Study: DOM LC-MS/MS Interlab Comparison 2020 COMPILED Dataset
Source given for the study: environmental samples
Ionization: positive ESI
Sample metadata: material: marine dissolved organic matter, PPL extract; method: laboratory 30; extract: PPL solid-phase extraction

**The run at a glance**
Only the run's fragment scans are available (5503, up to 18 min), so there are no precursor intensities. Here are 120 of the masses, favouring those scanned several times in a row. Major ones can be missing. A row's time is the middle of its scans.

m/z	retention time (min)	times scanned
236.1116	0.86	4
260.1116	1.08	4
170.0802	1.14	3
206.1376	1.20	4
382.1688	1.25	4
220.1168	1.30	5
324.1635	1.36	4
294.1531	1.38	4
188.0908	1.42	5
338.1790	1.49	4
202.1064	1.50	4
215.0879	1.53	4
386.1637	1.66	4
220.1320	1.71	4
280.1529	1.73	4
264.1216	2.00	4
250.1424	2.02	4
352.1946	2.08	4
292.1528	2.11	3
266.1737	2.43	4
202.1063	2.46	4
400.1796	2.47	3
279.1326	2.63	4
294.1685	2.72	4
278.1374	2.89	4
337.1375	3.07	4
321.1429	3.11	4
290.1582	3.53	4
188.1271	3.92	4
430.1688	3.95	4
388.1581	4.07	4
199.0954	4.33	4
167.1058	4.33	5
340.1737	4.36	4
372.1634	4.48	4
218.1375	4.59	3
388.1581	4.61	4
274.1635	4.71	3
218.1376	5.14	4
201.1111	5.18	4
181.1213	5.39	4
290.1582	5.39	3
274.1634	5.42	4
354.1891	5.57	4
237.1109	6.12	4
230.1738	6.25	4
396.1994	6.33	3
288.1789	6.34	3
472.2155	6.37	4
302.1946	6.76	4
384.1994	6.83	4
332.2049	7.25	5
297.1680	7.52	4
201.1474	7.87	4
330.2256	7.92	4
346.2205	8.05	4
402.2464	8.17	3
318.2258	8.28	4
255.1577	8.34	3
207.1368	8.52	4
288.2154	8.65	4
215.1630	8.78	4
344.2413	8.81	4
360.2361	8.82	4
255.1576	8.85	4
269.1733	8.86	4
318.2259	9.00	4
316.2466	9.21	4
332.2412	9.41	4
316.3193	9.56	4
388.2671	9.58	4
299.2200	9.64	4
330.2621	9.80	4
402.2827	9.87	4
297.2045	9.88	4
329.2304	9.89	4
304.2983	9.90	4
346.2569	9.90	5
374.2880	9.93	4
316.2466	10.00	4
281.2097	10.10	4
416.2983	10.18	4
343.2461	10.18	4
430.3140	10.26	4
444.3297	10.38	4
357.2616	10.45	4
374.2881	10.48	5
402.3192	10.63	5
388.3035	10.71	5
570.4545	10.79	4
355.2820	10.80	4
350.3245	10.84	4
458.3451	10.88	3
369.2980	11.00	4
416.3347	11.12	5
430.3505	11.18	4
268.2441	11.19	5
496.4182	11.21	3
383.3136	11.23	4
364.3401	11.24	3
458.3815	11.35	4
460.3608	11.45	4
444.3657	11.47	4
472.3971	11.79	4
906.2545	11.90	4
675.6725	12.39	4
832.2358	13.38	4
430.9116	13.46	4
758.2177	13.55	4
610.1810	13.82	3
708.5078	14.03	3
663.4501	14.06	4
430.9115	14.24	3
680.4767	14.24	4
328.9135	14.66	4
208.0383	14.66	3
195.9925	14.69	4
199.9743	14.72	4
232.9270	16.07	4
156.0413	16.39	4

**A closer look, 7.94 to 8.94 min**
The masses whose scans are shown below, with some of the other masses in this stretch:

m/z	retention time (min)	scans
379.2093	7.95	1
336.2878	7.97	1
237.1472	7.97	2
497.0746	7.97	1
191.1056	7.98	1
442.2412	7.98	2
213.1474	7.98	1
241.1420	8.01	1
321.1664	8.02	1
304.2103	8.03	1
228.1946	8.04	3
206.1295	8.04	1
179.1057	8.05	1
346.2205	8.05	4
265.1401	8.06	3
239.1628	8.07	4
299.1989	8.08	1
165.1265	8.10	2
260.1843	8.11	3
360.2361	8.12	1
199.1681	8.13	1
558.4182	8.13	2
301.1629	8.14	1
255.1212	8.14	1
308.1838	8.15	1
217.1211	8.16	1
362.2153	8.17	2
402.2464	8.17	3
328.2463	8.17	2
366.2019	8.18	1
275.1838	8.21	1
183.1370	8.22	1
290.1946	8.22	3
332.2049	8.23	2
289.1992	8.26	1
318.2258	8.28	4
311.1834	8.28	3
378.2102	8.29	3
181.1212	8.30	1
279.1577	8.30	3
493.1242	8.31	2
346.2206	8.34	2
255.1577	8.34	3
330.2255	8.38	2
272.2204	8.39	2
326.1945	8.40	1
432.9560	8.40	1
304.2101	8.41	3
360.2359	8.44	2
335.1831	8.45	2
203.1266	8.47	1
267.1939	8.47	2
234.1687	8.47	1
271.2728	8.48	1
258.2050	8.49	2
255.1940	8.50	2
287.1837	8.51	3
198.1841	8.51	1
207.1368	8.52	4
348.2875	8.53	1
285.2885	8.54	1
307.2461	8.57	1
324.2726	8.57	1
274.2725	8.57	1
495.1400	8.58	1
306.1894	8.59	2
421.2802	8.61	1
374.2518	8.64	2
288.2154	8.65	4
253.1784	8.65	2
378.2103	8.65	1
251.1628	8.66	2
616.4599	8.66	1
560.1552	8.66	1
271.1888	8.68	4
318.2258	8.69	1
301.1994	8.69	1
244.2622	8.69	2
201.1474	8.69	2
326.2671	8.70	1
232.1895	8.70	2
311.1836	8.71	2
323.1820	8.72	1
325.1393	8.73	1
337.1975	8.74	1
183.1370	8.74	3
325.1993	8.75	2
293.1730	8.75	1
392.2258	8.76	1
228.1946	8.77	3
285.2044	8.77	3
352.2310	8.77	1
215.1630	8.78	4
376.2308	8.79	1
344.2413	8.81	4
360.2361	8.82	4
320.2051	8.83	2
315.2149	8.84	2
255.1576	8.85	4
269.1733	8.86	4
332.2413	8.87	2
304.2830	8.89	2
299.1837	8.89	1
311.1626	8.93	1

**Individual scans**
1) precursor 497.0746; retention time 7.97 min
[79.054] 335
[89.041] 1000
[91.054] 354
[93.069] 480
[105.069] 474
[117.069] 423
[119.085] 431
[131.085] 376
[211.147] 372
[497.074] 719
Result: Small ions: 131.085 C10H11+, 119.085 C9H11+, 117.069 C9H9+, 105.069 C8H9+, 93.069 C7H9+, 91.054 C7H7+, 79.054 C6H7+.

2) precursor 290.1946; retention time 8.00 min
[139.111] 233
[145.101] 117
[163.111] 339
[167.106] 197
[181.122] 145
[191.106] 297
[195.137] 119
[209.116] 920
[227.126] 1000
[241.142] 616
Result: C14H28NO5+; most likely C14H24O5 as [M+NH4]+. No structure assigned. (p = 0.99).
Peak formulas, by exact mass: 139.111 C9H15O+ loss of C5H13NO4; 145.101 C11H13+; 163.111 C11H15O+; 181.122 C11H17O2+; 191.106 C12H15O2+; 195.137 C12H19O2+; 209.116 C12H17O3+; 227.126 C12H19O4+; 241.142 C13H21O4+

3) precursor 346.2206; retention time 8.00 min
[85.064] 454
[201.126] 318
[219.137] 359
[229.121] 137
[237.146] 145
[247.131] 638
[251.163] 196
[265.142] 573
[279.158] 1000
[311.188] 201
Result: C17H32NO6+; most likely C17H28O6 as [M+NH4]+. No structure assigned. (p = 0.95).
Peak formulas, by exact mass: 85.064 C5H9O+; 201.126 C14H17O+; 219.137 C14H19O2+; 229.121 C15H17O2+; 247.131 C15H19O3+; 251.163 C15H23O3+; 265.142 C15H21O4+; 279.158 C16H23O4+

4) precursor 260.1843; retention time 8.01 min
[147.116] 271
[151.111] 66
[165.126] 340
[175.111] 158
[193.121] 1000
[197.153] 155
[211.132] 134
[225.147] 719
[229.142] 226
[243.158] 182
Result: Composition C13H26NO4+; not identified further. (p = 1.00).
Peak formulas, by exact mass: 147.116 C11H15+; 151.111 C10H15O+; 165.126 C11H17O+; 175.111 C12H15O+; 193.121 C12H17O2+; 197.153 C12H21O2+ loss of CH5NO2; 211.132 C12H19O3+; 225.147 C13H21O3+ loss of H2O + NH3; 229.142 C12H21O4+ loss of CH5N; 243.158 C13H23O4+ loss of NH3

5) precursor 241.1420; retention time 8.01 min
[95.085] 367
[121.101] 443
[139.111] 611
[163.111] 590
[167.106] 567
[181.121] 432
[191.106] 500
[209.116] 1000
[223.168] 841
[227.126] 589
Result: Composition C13H21O4+; not identified further. (p = 0.94).
Peak formulas, by exact mass: 95.085 C7H11+ loss of C6H10O4; 121.101 C9H13+ loss of C4H8O4; 139.111 C9H15O+ loss of C4H6O3; 163.111 C11H15O+ loss of C2H6O3; 167.106 C10H15O2+ loss of C3H6O2; 181.121 C11H17O2+ loss of C2H4O2; 191.106 C12H15O2+; 209.116 C12H17O3+ loss of CH4O; 227.126 C12H19O4+ loss of CH2

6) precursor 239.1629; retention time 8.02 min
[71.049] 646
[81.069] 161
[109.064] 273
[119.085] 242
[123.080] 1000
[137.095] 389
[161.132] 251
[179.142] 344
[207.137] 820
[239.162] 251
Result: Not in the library, but it fragments like Methyl jasmonate (CCC=CCC1C(=O)CCC1CC(=O)OC) offset by +14.0157 = +CH2. Formula C14H22O3, [M+H]+. The link is tentative.
Peak formulas, by exact mass: 71.049 C4H7O+ loss of C10H16O2; 81.069 C6H9+ loss of C8H14O3; 109.064 C7H9O+ loss of C7H14O2; 119.085 C9H11+ loss of C5H12O3; 123.080 C8H11O+ loss of C6H12O2; 137.095 C9H13O+ loss of C5H10O2; 161.132 C12H17+ loss of C2H6O3; 179.142 C12H19O+ loss of C2H4O2; 207.137 C13H19O2+ loss of CH4O; 239.162 precursor

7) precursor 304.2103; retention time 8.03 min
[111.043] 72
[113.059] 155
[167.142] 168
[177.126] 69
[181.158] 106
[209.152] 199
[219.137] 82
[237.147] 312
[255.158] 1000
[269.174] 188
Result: C15H30NO5+; most likely C15H26O5 as [M+NH4]+. No structure assigned. (p = 0.98).
Peak formulas, by exact mass: 111.043 C6H7O2+; 113.059 C6H9O2+ loss of C9H21NO3; 167.142 C11H19O+ loss of C4H11NO4; 177.126 C12H17O+; 181.158 C12H21O+ loss of C3H9NO4; 209.152 C13H21O2+; 219.137 C14H19O2+; 237.147 C14H21O3+; 255.158 C14H23O4+; 269.174 C15H25O4+ loss of H2O + NH3

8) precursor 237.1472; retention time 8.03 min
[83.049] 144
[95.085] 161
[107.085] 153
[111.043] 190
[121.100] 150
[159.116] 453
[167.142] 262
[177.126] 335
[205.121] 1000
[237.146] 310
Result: Composition C14H21O3+; not identified further. (p = 1.00).
Peak formulas, by exact mass: 83.049 C5H7O+ loss of C9H14O2; 95.085 C7H11+ loss of C7H10O3; 107.085 C8H11+ loss of C6H10O3; 111.043 C6H7O2+ loss of C8H14O; 121.100 C9H13+ loss of C5H8O3; 159.116 C12H15+ loss of C2H6O3; 167.142 C11H19O+ loss of C3H2O2; 177.126 C12H17O+ loss of C2H4O2; 205.121 C13H17O2+ loss of CH4O; 237.146 precursor

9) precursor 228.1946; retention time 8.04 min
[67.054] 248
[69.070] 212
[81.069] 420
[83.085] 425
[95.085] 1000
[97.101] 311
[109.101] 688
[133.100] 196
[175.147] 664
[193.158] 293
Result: Composition C13H26NO2+; not identified further. (p = 1.00). Class: Fatty Acyls.
Peak formulas, by exact mass: 67.054 C5H7+ loss of C8H19NO2; 69.070 C5H9+ loss of C8H17NO2; 81.069 C6H9+ loss of C7H17NO2; 83.085 C6H11+ loss of C7H15NO2; 95.085 C7H11+ loss of C6H15NO2; 97.101 C7H13+ loss of C6H13NO2; 109.101 C8H13+ loss of C5H13NO2; 133.100 C10H13+; 175.147 C13H19+ loss of 2 H2O + NH3; 193.158 C13H21O+ loss of H2O + NH3

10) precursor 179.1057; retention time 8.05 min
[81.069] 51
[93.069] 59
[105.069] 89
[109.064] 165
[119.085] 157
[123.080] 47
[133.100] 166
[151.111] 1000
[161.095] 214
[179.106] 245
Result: Composition C11H15O2+; not identified further. (p = 1.00).
Peak formulas, by exact mass: 81.069 C6H9+ loss of C5H6O2; 93.069 C7H9+ loss of C4H6O2; 105.069 C8H9+ loss of C3H6O2; 109.064 C7H9O+ loss of C4H6O; 119.085 C9H11+ loss of C2H4O2; 123.080 C8H11O+ loss of C3H4O; 133.100 C10H13+ loss of CH2O2; 151.111 C10H15O+ loss of CO; 161.095 C11H13O+ loss of H2O; 179.106 precursor

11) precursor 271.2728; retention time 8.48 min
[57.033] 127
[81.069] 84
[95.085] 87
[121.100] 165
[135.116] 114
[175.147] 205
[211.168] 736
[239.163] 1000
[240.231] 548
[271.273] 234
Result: Tentative composition C16H35N2O+. The call may need more than this one scan. Much of the strong signal is not assigned to this ion.

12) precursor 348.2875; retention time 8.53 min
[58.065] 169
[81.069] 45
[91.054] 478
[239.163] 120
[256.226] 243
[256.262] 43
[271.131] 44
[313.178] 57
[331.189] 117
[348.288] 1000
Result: Candidate ion formulas, none certain: C22H38NO2+ 0.45. Small ions: 91.054 C7H7+, 81.069 C6H9+, 58.065 C3H8N+.

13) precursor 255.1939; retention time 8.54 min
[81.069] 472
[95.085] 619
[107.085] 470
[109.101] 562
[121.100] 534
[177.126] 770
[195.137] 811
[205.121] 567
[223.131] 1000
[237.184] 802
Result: C15H27O3+; most likely C15H26O3 as [M+H]+. No structure assigned. (p = 0.77).
Peak formulas, by exact mass: 81.069 C6H9+ loss of C9H18O3; 95.085 C7H11+ loss of C8H16O3; 107.085 C8H11+ loss of C7H16O3; 109.101 C8H13+ loss of C7H14O3; 121.100 C9H13+ loss of C6H14O3; 177.126 C12H17O+; 195.137 C12H19O2+ loss of C3H8O; 237.184 C15H25O2+ loss of H2O

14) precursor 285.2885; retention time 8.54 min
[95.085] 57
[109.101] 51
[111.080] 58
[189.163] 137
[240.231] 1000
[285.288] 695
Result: Likely N-[3-(Dimethylamino)propyl]dodecanamide, CCCCCCCCCCCC(=O)NCCCN(C)C or a close isomer (C17H36N2O, [M+H]+). (p = 0.74).
Peak formulas, by exact mass: 95.085 C7H11+; 109.101 C8H13+; 111.080 C7H11O+; 240.231 C15H30NO+ loss of C2H7N; 285.288 precursor

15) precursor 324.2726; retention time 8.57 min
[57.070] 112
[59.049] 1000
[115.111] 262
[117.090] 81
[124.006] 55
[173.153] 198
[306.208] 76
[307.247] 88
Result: C16H38NO5+; most likely C16H34O5 as [M+NH4]+. No structure assigned. (p = 0.97). Class: Organooxygen compounds.
Peak formulas, by exact mass: 57.070 C4H9+; 59.049 C3H7O+; 115.111 C7H15O+; 117.090 C6H13O2+; 173.153 C10H21O2+

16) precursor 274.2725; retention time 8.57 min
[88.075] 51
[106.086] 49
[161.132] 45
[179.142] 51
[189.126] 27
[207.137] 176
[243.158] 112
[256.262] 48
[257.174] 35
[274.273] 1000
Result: Composition C16H36NO2+; not identified further.

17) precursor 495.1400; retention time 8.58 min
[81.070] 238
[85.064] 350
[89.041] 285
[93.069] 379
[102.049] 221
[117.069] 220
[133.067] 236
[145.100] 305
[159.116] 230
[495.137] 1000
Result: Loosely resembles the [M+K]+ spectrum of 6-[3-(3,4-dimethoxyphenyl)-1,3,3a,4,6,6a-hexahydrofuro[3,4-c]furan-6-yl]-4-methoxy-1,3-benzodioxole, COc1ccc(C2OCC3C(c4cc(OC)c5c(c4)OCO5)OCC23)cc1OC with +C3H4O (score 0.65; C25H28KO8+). Candidate ion formulas, none certain: C22H27N2O9S+ 0.14. Small ions: 159.116 C12H15+, 145.100 C11H13+, 117.069 C9H9+, 93.069 C7H9+, 85.064 C5H9O+, 81.070 C6H9+.

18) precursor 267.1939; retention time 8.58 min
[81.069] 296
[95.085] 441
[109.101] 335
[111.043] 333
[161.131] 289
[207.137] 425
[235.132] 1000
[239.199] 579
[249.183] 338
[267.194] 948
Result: Composition C16H27O3+; not identified further. (p = 1.00).
Peak formulas, by exact mass: 81.069 C6H9+ loss of C10H18O3; 95.085 C7H11+ loss of C9H16O3; 109.101 C8H13+ loss of C8H14O3; 111.043 C6H7O2+ loss of C10H20O; 161.131 C12H17+ loss of C4H10O3; 207.137 C13H19O2+ loss of C3H8O; 239.199 C15H27O2+ loss of CO; 249.183 C16H25O2+ loss of H2O; 267.194 precursor

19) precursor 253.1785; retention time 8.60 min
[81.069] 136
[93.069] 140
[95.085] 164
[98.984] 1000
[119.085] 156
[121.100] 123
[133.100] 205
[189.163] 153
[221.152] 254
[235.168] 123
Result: Composition C15H25O3+; not identified further. (p = 1.00).
Peak formulas, by exact mass: 81.069 C6H9+ loss of C9H16O3; 93.069 C7H9+ loss of C8H16O3; 95.085 C7H11+ loss of C8H14O3; 119.085 C9H11+ loss of C6H14O3; 121.100 C9H13+ loss of C6H12O3; 133.100 C10H13+ loss of C5H12O3; 189.163 C14H21+ loss of CH2O2 + H2O; 221.152 C14H21O2+ loss of CH4O; 235.168 C15H23O2+ loss of H2O

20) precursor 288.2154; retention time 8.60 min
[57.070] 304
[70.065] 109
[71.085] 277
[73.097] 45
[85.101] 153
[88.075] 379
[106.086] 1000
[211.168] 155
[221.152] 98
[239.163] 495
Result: Composition C15H30NO4+; not identified further. This scan alone may not settle the call. (p = 0.98).
Peak formulas, by exact mass: 57.070 C4H9+; 71.085 C5H11+; 85.101 C6H13+; 211.168 C13H23O2+ loss of C2H7NO2; 221.152 C14H21O2+; 239.163 C14H23O3+

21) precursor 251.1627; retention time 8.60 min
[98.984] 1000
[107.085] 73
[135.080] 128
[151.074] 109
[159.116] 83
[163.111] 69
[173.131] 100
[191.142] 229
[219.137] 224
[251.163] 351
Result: C15H23O3+; most likely C15H22O3 as [M+H]+. No structure assigned.

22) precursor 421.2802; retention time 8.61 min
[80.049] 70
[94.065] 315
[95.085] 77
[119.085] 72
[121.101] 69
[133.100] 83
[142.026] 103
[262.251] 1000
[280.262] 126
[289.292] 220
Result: Mass differences fit C2H8NO4P to 280.262. Small ions: 133.100 C10H13+, 121.101 C9H13+, 119.085 C9H11+, 95.085 C7H11+, 94.065 C6H8N+, 80.049 C5H6N+.

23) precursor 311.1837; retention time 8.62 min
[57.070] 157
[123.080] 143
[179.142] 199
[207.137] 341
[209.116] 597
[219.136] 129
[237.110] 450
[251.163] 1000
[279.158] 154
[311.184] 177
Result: C17H27O5+; most likely C17H26O5 as [M+H]+. No structure assigned. (p = 0.77).
Peak formulas, by exact mass: 57.070 C4H9+; 123.080 C8H11O+ loss of C9H16O4; 179.142 C12H19O+ loss of C5H8O4; 207.137 C13H19O2+ loss of C4H8O3; 209.116 C12H17O3+ loss of C5H10O2; 219.136 C14H19O2+ loss of C3H8O3; 237.110 C13H17O4+ loss of C4H10O; 251.163 C15H23O3+ loss of C2H4O2; 279.158 C16H23O4+ loss of CH4O; 311.184 precursor

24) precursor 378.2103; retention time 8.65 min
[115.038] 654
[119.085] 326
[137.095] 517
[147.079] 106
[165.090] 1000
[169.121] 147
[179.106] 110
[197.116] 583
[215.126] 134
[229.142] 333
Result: C17H32NO8+; most likely C17H28O8 as [M+NH4]+. No structure assigned. (p = 0.99).
Peak formulas, by exact mass: 115.038 C5H7O3+; 119.085 C9H11+; 137.095 C9H13O+; 147.079 C10H11O+; 165.090 C10H13O2+; 169.121 C10H17O2+; 179.106 C11H15O2+; 197.116 C11H17O3+ loss of C6H15NO5; 215.126 C11H19O4+ loss of C6H13NO4; 229.142 C12H21O4+ loss of C5H11NO4

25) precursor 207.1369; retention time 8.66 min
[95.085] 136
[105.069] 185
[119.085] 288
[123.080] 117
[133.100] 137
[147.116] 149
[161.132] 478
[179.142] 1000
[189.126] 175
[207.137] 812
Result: Composition C13H19O2+; not identified further. (p = 1.00).
Peak formulas, by exact mass: 95.085 C7H11+ loss of C6H8O2; 105.069 C8H9+ loss of C5H10O2; 119.085 C9H11+ loss of C4H8O2; 123.080 C8H11O+ loss of C5H8O; 133.100 C10H13+ loss of C3H6O2; 147.116 C11H15+ loss of C2H4O2; 161.132 C12H17+ loss of CH2O2; 179.142 C12H19O+ loss of CO; 189.126 C13H17O+ loss of H2O; 207.137 precursor

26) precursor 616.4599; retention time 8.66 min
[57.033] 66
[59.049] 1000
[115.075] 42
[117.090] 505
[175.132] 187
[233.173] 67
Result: Likely PPG (10), CC(O)COC(C)COC(C)COC(C)COC(C)COC(C)COC(C)COC(C)COC(C)COC(C)CO (C30H62O11, [M+NH4]+). (p = 0.81). Class: Organooxygen compounds.
Peak formulas, by exact mass: 57.033 C3H5O+; 59.049 C3H7O+; 115.075 C6H11O2+; 117.090 C6H13O2+; 175.132 C9H19O3+; 233.173 C12H25O4+
Candidates for C30H62O11 [M+NH4]+, with the chance of each: 0.81 PPG (10), CC(O)COC(C)COC(C)COC(C)COC(C)COC(C)COC(C)COC(C)COC(C)COC(C)CO; 0.06 CC(O)COC(C)COC(C)COC(C)COC(C)COCC(C)OCC(C)OCC(C)OCC(C)OCC(C)O; 0.13 not listed

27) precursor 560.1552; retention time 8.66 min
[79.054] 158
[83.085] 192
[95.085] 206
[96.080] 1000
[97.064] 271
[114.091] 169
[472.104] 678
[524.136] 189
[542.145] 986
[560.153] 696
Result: Candidate ion formulas, none certain: C27H30NO10S+ 0.82; C18H35KNO16+ 0.10. If C27H30NO10S+: assigned ions: 542.145 C27H28NO9S+, 524.136 C27H26NO8S+, 472.104 C23H22NO8S+, 114.091 C6H12NO+, 97.064 C6H9O+, 96.080 C6H10N+, 95.085 C7H11+, 83.085 C6H11+, 79.054 C6H7+. Mass differences fit H2O to 542.145.

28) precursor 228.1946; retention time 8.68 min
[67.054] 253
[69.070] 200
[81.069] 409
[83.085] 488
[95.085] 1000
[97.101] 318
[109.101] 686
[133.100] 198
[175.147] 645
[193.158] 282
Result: Composition C13H26NO2+; not identified further. (p = 1.00). Class: Fatty Acyls.
Peak formulas, by exact mass: 67.054 C5H7+ loss of C8H19NO2; 69.070 C5H9+ loss of C8H17NO2; 81.069 C6H9+ loss of C7H17NO2; 83.085 C6H11+ loss of C7H15NO2; 95.085 C7H11+ loss of C6H15NO2; 97.101 C7H13+ loss of C6H13NO2; 109.101 C8H13+ loss of C5H13NO2; 133.100 C10H13+; 175.147 C13H19+ loss of 2 H2O + NH3; 193.158 C13H21O+ loss of H2O + NH3

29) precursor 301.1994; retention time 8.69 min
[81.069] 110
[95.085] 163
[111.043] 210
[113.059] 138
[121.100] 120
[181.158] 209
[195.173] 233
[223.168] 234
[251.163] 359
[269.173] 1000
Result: C16H29O5+; most likely C16H28O5 as [M+H]+. No structure assigned. (p = 0.89).
Peak formulas, by exact mass: 81.069 C6H9+; 95.085 C7H11+; 111.043 C6H7O2+ loss of C10H22O3; 113.059 C6H9O2+ loss of C10H20O3; 121.100 C9H13+ loss of C7H16O5; 181.158 C12H21O+ loss of C4H8O4; 195.173 C13H23O+ loss of C3H6O4; 223.168 C14H23O2+ loss of C2H6O3; 251.163 C15H23O3+; 269.173 C15H25O4+ loss of CH4O

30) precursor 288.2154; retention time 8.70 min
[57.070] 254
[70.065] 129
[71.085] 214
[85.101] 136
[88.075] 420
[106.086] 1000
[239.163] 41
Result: Composition C15H30NO4+; not identified further. This scan alone may not settle the call. (p = 0.98).
Peak formulas, by exact mass: 57.070 C4H9+; 71.085 C5H11+; 85.101 C6H13+; 239.163 C14H23O3+

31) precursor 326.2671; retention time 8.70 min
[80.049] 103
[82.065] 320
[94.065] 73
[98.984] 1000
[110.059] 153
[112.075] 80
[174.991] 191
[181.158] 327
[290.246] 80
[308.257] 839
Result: C19H36NO3+; most likely C19H35NO3 as [M+H]+. No structure assigned. (p = 0.82).
Peak formulas, by exact mass: 80.049 C5H6N+; 82.065 C5H8N+; 94.065 C6H8N+; 110.059 C6H8NO+; 112.075 C6H10NO+; 181.158 C12H21O+ loss of C7H15NO2; 290.246 C19H32NO+ loss of 2 H2O; 308.257 C19H34NO2+ loss of H2O

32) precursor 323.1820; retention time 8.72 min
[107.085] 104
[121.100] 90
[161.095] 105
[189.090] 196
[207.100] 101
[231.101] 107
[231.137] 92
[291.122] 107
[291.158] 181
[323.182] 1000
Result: Appears at about the same time as scan 29, and together they fit one molecule, C16H28O5, as [M+H]+ there and [M+Na]+ here. That would make the ion C16H28NaO5+.
Peak formulas, by exact mass: 107.085 C8H11+; 121.100 C9H13+; 161.095 C11H13O+; 231.137 C15H19O2+; 323.182 precursor

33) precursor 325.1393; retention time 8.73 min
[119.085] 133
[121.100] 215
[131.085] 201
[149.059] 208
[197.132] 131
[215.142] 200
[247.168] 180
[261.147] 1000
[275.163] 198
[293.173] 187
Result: Tentative composition C15H26KO5+. Another ion of the same compound would help confirm this.

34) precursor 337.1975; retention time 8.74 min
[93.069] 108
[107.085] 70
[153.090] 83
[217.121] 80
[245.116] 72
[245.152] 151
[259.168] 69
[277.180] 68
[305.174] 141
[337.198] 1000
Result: C17H30NaO5+; most likely C17H30O5 as [M+Na]+. No structure assigned. Another ion of the same compound would help confirm this. (p = 0.86).
Peak formulas, by exact mass: 93.069 C7H9+; 107.085 C8H11+; 153.090 C9H13O2+ loss of C8H17NaO3; 217.121 C14H17O2+; 245.152 C16H21O2+; 259.168 C17H23O2+; 337.198 precursor

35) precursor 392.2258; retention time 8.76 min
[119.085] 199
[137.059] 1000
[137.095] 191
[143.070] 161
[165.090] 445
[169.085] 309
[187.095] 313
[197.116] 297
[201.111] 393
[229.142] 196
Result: C18H34NO8+; most likely C18H30O8 as [M+NH4]+. No structure assigned. (p = 0.87).
Peak formulas, by exact mass: 119.085 C9H11+; 137.059 C8H9O2+; 137.095 C9H13O+; 143.070 C7H11O3+; 165.090 C10H13O2+; 169.085 C9H13O3+; 187.095 C9H15O4+; 197.116 C11H17O3+ loss of C7H17NO5; 201.111 C10H17O4+ loss of C8H17NO4; 229.142 C12H21O4+ loss of C6H13NO4

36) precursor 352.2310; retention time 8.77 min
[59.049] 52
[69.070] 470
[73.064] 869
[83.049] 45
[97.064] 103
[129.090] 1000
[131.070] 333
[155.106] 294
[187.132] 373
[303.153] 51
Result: C16H34NO7+; most likely C16H30O7 as [M+NH4]+. No structure assigned. (p = 0.90).
Peak formulas, by exact mass: 59.049 C3H7O+; 69.070 C5H9+; 73.064 C4H9O+; 83.049 C5H7O+; 97.064 C6H9O+; 129.090 C7H13O2+; 131.070 C6H11O3+; 155.106 C9H15O2+; 187.132 C10H19O3+ loss of C6H15NO4

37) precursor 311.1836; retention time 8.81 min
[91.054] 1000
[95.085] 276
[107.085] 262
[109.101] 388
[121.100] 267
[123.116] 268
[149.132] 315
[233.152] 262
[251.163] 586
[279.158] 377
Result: Composition C17H27O5+; not identified further. This scan alone may not settle the call. (p = 0.98).
Peak formulas, by exact mass: 91.054 C7H7+; 95.085 C7H11+; 107.085 C8H11+; 109.101 C8H13+; 121.100 C9H13+ loss of C8H14O5; 123.116 C9H15+ loss of C8H12O5; 149.132 C11H17+ loss of C6H10O5; 233.152 C15H21O2+ loss of C2H6O3; 251.163 C15H23O3+ loss of C2H4O2; 279.158 C16H23O4+ loss of CH4O

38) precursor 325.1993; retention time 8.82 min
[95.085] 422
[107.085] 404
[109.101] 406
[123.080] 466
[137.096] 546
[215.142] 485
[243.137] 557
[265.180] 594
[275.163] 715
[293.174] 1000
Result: Tentative composition C18H29O5+. (p = 0.89).
Peak formulas, by exact mass: 95.085 C7H11+; 107.085 C8H11+; 109.101 C8H13+; 123.080 C8H11O+; 137.096 C9H13O+ loss of C9H16O4; 215.142 C15H19O+; 243.137 C16H19O2+; 275.163 C17H23O3+; 293.174 C17H25O4+ loss of CH4O
Candidates for C18H28O5 [M+H]+, with the chance of each: 0.29 Hymeglusin, CC(=CC(=O)O)C=C(C)CC(C)CCCCC1OC(=O)C1CO; 0.71 not listed

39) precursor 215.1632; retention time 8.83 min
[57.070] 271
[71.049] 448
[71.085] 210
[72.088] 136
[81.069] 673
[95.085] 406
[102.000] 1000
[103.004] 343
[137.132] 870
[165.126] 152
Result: C12H23O3+; most likely C12H22O3 as [M+H]+. No structure assigned. (p = 0.97).
Peak formulas, by exact mass: 57.070 C4H9+ loss of C8H14O3; 71.049 C4H7O+ loss of C8H16O2; 71.085 C5H11+ loss of C7H12O3; 81.069 C6H9+ loss of C6H14O3; 95.085 C7H11+ loss of C5H12O3; 137.132 C10H17+ loss of C2H6O3; 165.126 C11H17O+

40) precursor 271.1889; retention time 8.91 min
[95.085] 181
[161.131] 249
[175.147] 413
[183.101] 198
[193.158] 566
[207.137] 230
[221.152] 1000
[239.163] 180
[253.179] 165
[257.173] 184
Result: A weak lead: FA 14:2;O2 methyl ester, C15H26O4, [M+H]+. (p = 0.51).
Peak formulas, by exact mass: 95.085 C7H11+ loss of C8H16O4; 161.131 C12H17+; 175.147 C13H19+; 183.101 C10H15O3+ loss of C5H12O; 193.158 C13H21O+ loss of C2H6O3; 207.137 C13H19O2+; 221.152 C14H21O2+; 239.163 C14H23O3+ loss of CH4O; 253.179 C15H25O3+ loss of H2O; 257.173 C14H25O4+ loss of CH2

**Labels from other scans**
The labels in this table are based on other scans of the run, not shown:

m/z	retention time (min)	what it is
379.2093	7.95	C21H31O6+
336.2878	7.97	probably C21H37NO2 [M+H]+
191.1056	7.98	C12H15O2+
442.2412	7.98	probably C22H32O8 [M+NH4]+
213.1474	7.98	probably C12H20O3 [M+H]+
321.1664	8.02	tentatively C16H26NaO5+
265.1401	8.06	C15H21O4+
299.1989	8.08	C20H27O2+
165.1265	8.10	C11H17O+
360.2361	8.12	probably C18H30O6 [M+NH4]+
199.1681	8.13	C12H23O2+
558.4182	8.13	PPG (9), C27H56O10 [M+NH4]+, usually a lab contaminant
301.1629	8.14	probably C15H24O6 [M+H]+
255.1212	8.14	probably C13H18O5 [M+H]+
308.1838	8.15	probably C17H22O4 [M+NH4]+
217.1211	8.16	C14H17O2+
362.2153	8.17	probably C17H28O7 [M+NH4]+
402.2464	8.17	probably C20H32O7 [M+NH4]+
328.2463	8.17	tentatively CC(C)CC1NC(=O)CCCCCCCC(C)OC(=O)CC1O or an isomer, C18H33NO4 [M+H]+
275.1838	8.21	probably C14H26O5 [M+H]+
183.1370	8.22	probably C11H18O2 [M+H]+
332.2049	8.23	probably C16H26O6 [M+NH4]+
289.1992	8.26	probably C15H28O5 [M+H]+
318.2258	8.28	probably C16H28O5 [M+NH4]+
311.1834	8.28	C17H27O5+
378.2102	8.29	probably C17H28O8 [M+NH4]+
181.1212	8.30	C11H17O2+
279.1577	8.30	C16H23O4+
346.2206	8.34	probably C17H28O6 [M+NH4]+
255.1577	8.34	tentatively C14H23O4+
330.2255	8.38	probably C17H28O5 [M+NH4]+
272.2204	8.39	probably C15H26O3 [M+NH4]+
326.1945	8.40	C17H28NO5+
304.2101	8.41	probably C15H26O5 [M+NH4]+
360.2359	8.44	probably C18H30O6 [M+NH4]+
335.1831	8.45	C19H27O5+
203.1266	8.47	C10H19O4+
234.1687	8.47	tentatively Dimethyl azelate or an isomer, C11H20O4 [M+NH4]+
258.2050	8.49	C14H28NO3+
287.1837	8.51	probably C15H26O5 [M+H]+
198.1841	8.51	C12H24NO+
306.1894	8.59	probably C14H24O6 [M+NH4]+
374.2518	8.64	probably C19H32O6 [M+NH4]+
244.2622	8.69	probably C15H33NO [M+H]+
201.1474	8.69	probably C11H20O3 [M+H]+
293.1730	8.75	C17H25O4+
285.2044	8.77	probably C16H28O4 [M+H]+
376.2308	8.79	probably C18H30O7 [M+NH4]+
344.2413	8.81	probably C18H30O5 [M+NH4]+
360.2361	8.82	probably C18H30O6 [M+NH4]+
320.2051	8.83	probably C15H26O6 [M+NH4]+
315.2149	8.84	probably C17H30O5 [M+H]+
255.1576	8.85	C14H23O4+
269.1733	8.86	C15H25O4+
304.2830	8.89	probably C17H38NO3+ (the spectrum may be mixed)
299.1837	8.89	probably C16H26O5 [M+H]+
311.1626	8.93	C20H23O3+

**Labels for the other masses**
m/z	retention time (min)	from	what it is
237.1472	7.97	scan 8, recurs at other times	C14H21O3+ (perhaps background, or a peak's tail)
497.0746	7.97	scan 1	no label
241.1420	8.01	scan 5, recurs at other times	C13H21O4+ (perhaps background, or a peak's tail)
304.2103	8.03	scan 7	probably C15H26O5 [M+NH4]+
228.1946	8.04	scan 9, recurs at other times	C13H26NO2+ (perhaps background, or a peak's tail)
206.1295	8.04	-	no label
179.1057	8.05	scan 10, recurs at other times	C11H15O2+ (perhaps background, or a peak's tail)
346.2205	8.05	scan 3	probably C17H28O6 [M+NH4]+
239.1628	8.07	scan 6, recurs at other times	probably C14H22O3 [M+H]+ (perhaps background, or a peak's tail)
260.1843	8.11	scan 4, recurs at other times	C13H26NO4+ (perhaps background, or a peak's tail)
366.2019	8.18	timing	probably [M+K]+ of the molecule that gives 328.2463 (tentatively CC(C)CC1NC(=O)CCCCCCCC(C)OC(=O)CC1O or an isomer)
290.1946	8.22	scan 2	probably C14H24O5 [M+NH4]+
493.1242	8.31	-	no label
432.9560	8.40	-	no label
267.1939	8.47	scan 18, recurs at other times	C16H27O3+ (perhaps background, or a peak's tail)
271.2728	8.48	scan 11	tentatively C16H35N2O+ (the spectrum may be mixed)
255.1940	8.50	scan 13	probably C15H26O3 [M+H]+
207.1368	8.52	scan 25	C13H19O2+
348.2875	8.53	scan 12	no label
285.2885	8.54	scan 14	likely N-[3-(Dimethylamino)propyl]dodecanamide or an isomer, C17H36N2O [M+H]+, usually a lab contaminant
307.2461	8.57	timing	probably [M+H]+ of the molecule that gives 324.2726 (C16H34O5)
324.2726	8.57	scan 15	probably C16H34O5 [M+NH4]+
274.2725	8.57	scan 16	probably C16H36NO2+
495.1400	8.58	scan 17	no label
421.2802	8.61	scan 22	no label
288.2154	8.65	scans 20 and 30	probably C15H30NO4+
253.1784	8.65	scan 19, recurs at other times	C15H25O3+ (perhaps background, or a peak's tail)
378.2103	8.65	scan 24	probably C17H28O8 [M+NH4]+
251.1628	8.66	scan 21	probably C15H22O3 [M+H]+
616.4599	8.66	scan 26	likely PPG (10), C30H62O11 [M+NH4]+, usually a lab contaminant
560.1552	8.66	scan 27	no label
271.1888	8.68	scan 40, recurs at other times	tentatively FA 14:2;O2 methyl ester, C15H26O4 [M+H]+ (perhaps background, or a peak's tail)
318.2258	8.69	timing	probably [M+NH4]+ of the molecule that gives 301.1994 (C16H28O5)
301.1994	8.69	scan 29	probably C16H28O5 [M+H]+
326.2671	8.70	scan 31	probably C19H35NO3 [M+H]+
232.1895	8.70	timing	probably [M+NH4]+ of the molecule that gives 215.1630 (C12H22O3)
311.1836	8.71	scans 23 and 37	probably C17H26O5 [M+H]+
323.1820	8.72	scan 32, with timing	probably [M+Na]+ of the molecule that gives 301.1994 (C16H28O5)
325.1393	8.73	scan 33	tentatively C15H26KO5+
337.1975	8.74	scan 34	probably C17H30O5 [M+Na]+
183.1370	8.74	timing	probably [M+H-H2O]+ of the molecule that gives 201.1474 (C11H20O3)
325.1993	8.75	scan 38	tentatively C18H29O5+
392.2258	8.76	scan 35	probably C18H30O8 [M+NH4]+
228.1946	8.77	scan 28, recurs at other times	C13H26NO2+ (perhaps background, or a peak's tail)
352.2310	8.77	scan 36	probably C16H30O7 [M+NH4]+
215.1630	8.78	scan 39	probably C12H22O3 [M+H]+
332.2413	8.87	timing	probably [M+NH4]+ of the molecule that gives 315.2149 (C17H30O5)

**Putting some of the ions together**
- At 8.17 min, 2 masses probably come from one molecule, tentatively CC(C)CC1NC(=O)CCCCCCCC(C)OC(=O)CC1O or an isomer (C18H33NO4): 328.2463 [M+H]+ and 366.2019 [M+K]+.
- At 8.57 min, 2 masses probably come from one molecule, C16H34O5: 324.2726 [M+NH4]+ and 307.2461 [M+H]+.
- At 8.69 min, 3 masses probably come from one molecule, C16H28O5: 301.1994 [M+H]+, 323.1820 [M+Na]+ and 318.2258 [M+NH4]+.
- At 8.69 min, 2 masses probably come from one molecule, C11H20O3: 201.1474 [M+H]+ and 183.1370 [M+H-H2O]+.
- At 8.78 min, 2 masses probably come from one molecule, C12H22O3: 215.1630 [M+H]+ and 232.1895 [M+NH4]+.
- At 8.84 min, 2 masses probably come from one molecule, C17H30O5: 315.2149 [M+H]+ and 332.2413 [M+NH4]+.